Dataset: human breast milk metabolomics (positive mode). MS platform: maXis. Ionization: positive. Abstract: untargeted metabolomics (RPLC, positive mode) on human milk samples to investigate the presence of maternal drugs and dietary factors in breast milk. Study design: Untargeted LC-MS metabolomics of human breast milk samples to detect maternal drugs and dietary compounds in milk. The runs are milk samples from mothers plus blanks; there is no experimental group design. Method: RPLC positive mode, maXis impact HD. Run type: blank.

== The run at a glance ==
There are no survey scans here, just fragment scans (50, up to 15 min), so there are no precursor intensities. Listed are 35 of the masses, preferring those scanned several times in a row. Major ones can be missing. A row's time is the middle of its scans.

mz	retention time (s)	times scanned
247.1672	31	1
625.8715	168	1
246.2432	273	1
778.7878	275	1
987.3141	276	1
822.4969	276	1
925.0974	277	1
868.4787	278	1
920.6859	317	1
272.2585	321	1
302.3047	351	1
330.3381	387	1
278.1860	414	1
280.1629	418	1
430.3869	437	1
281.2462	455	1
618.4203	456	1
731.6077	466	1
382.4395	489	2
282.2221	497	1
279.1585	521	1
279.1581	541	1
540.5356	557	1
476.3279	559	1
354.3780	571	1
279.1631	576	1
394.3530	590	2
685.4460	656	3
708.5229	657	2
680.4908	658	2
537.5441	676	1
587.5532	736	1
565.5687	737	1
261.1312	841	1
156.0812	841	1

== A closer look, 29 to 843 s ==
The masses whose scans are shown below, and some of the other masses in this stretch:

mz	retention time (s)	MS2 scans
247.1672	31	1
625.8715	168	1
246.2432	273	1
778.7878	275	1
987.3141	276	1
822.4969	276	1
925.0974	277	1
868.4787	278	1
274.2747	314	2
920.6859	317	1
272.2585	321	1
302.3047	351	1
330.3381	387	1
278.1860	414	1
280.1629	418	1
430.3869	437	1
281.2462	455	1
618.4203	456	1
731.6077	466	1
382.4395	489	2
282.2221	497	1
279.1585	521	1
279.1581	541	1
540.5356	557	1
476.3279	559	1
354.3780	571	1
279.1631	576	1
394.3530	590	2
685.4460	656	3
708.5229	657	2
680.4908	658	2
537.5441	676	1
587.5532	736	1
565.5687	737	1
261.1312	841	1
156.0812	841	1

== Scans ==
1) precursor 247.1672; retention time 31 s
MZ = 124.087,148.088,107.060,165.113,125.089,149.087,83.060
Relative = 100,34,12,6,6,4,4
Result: Tentative composition C12H19N6+.
Peak formulas, by exact mass: 107.060 = C6H7N2+ | 124.087 = C6H10N3+ | 148.088 = C8H10N3+ loss of C4H9N3 | 165.113 = C8H13N4+ loss of C4H6N2

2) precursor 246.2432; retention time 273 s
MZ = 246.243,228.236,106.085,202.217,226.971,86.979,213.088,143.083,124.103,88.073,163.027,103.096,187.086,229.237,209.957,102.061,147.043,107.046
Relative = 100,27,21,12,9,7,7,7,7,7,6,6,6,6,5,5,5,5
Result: Tentative composition C14H32NO2+.

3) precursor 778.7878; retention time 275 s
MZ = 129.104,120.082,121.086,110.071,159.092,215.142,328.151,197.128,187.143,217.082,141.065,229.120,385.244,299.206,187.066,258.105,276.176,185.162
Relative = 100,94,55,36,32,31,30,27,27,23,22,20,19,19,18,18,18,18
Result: Small ions: 129.104 C6H13N2O+, 121.086 C5H13O3+.

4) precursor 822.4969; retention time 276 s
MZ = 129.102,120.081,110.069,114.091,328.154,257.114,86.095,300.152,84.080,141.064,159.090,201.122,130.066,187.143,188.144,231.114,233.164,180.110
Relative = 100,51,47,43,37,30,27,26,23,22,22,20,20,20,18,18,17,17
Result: Small ions: 130.066 C9H8N+, 86.095 C5H12N+, 84.080 C5H10N+. Possible markers: 130.066 (indole methylene), 86.095 (leucine or isoleucine immonium), 84.080 (lysine or pipecolate immonium).

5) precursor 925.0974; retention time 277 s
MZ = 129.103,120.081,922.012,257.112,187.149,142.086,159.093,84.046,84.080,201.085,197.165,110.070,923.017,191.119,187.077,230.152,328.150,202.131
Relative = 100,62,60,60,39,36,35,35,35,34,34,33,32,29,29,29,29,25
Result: Small ions: 84.080 C5H10N+, 84.046 C4H6NO+. Possible markers: 84.080 (lysine or pipecolate immonium), 84.046 (glutamate or glutamine fragment).

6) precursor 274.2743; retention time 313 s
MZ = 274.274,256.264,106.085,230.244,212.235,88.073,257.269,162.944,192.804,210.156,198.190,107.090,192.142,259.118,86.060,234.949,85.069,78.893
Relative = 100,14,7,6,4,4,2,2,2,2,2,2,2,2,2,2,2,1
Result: Composition C16H36NO2+; not identified further.

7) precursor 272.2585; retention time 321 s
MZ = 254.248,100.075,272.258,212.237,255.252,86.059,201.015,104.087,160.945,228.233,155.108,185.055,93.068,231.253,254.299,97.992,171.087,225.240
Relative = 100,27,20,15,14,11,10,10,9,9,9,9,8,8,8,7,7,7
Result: Likely formula C16H33NO2 ([M+H]+, ion C16H34NO2+).
Peak formulas, by exact mass: 86.059 = C4H8NO+ | 100.075 = C5H10NO+ | 212.237 = C14H30N+ loss of C2H4O2 | 228.233 = C14H30NO+ loss of C2H4O | 254.248 = C16H32NO+ loss of H2O | 272.258 = C16H34NO2+ (precursor)

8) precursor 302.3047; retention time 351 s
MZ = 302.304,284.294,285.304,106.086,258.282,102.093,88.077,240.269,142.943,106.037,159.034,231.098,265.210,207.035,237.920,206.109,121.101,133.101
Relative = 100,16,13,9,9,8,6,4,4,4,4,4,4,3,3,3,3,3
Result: Tentative composition C18H40NO2+.

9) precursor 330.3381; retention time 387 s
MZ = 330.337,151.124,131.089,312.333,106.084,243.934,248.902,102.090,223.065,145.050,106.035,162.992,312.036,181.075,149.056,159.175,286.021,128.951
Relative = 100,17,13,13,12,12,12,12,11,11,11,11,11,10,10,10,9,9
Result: Tentative composition C20H44NO2+. Much of the strong signal is not assigned to this ion.

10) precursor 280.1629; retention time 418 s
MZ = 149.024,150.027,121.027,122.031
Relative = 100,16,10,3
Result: Tentatively Butyl isobutyl phthalate, CCCCOC(=O)c1ccccc1C(=O)OCC(C)C or a related isomer (C16H22O4, [M+H]+). Likely class: Benzene and substituted derivatives. What was isolated is the M+1 isotope of that ion.

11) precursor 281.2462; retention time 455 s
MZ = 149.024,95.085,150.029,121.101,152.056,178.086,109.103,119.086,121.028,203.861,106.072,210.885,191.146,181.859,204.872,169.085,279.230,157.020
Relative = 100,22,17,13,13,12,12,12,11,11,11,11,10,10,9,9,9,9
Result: Composition C18H33O2+; not identified further. A better scan would help confirm this. Much of the strong signal is not assigned to this ion.

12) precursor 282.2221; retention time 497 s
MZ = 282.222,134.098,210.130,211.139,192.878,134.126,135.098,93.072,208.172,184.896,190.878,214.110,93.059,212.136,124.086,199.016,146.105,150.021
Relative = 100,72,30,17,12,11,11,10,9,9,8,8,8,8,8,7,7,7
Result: Tentative composition C20H28N+.

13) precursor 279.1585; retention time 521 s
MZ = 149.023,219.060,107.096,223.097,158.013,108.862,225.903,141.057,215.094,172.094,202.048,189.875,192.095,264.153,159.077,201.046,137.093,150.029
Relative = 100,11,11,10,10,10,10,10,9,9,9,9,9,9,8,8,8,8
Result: Tentative composition C16H23O4+. Likely class: Benzene and substituted derivatives.
Chance of each structure for C16H22O4 [M+H]+: Diisobutyl phthalate, CC(C)COC(=O)c1ccccc1C(=O)OCC(C)C (7%) | Octyl hydrogen phthalate, CCCCCCCCOC(=O)c1ccccc1C(=O)O (5%) | Dibutyl terephthalate, CCCCOC(=O)c1ccc(C(=O)OCCCC)cc1 (4%) | not listed (84%)
Peak formulas, by exact mass: 149.023 = C8H5O3+ | 223.097 = C12H15O4+ loss of C4H8

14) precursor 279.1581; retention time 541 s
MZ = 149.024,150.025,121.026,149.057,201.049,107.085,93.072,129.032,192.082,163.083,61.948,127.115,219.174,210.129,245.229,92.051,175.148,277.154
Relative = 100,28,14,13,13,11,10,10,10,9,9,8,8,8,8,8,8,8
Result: Likely formula C16H22O4 ([M+H]+, ion C16H23O4+).
Peak formulas, by exact mass: 107.085 = C8H11+ | 149.024 = C8H5O3+ | 175.148 = C13H19+

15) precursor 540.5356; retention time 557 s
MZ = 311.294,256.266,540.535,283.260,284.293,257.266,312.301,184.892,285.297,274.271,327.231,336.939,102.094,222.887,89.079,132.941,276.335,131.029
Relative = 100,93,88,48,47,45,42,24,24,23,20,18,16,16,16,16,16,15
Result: Tentative composition C34H70NO3+. Much of the strong signal is not assigned to this ion.

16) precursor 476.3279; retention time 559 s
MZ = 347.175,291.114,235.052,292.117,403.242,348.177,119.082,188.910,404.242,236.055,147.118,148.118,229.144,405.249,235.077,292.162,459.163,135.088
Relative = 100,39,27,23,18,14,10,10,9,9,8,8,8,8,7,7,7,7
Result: Tentative composition C30H42N3O2+.
Peak formulas, by exact mass: 119.082 = C4H11N2O2+ | 147.118 = C11H15+ | 235.077 = C16H11O2+ | 291.114 = C18H15N2O2+ | 347.175 = C22H23N2O2+ | 403.242 = C26H31N2O2+ loss of C4H11N

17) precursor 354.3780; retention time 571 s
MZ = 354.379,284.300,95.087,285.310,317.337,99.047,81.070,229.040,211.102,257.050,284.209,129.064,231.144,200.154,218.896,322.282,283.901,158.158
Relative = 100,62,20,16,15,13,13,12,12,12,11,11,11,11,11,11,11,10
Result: Small ions: 95.087 C7H11+.

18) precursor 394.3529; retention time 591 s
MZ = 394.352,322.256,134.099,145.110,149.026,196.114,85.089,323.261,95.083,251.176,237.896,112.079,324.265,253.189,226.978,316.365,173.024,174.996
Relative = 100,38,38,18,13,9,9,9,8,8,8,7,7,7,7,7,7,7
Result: Tentative composition C21H48NO5+. The call may need more than this one scan.

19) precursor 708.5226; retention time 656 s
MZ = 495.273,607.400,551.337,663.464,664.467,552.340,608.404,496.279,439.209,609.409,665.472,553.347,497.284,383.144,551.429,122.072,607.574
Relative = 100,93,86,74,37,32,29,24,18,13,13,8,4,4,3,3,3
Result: Precursor loses C2H7N to 663.464. Tentative formulas, best first: C37H75NO9P+, score 0.14.

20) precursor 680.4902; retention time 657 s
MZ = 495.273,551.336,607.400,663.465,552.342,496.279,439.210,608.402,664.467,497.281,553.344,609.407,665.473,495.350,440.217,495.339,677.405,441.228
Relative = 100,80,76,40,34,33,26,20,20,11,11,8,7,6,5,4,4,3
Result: Precursor loses NH3 to 663.465. Tentative formulas, best first: C42H66NO6+, score 0.29.

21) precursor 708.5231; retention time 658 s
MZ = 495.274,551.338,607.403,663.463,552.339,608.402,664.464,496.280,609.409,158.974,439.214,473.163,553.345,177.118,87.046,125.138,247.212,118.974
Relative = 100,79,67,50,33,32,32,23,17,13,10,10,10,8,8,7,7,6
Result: Precursor loses C2H7N to 663.463. Small ions: 87.046 C4H7O2+.

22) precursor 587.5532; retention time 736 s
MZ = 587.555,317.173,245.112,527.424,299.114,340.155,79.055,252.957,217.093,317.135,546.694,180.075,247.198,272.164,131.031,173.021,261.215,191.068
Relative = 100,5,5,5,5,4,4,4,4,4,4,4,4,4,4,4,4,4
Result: Composition C36H72N2NaO2+; not identified further. This ion alone may not settle the call.

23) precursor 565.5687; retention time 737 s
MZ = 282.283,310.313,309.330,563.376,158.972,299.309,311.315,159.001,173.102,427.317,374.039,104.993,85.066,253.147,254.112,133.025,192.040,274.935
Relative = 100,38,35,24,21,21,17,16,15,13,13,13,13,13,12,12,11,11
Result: Composition C36H73N2O2+; not identified further. A better scan would help confirm this. Much of the strong signal is not assigned to this ion.

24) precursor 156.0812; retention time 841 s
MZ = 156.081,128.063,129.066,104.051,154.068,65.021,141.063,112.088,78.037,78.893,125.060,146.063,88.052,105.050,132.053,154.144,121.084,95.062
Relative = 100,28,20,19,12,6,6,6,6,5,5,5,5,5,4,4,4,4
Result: Tentative composition C11H10N+.

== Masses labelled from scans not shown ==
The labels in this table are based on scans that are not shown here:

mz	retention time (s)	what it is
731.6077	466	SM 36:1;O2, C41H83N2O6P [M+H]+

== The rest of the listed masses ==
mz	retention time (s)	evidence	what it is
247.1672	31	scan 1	tentatively C12H19N6+
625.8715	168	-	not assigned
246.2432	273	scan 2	tentatively C14H32NO2+
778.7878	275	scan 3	not assigned
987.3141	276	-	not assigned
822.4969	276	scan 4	not assigned
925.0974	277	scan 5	not assigned
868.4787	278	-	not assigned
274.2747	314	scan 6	probably C16H36NO2+
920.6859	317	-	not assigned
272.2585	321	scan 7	probably C16H33NO2 [M+H]+
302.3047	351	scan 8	tentatively C18H40NO2+
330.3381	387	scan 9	tentatively C20H44NO2+ (the spectrum may be mixed)
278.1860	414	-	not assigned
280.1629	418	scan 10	perhaps an isotope peak of C16H23O4+
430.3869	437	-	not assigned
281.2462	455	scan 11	probably C18H33O2+ (the spectrum may be mixed)
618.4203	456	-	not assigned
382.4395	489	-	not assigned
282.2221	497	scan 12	tentatively C20H28N+
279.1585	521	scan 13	tentatively C16H23O4+
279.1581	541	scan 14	probably C16H22O4 [M+H]+
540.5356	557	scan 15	tentatively C34H70NO3+ (the spectrum may be mixed)
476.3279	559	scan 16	tentatively C30H42N3O2+
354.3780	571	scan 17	not assigned
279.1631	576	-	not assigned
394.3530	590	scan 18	tentatively C21H48NO5+
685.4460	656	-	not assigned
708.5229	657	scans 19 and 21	not assigned
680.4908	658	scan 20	not assigned
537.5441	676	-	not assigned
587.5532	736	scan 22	probably C36H72N2NaO2+
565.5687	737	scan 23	probably C36H73N2O2+ (the spectrum may be mixed)
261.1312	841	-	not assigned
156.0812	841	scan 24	tentatively C11H10N+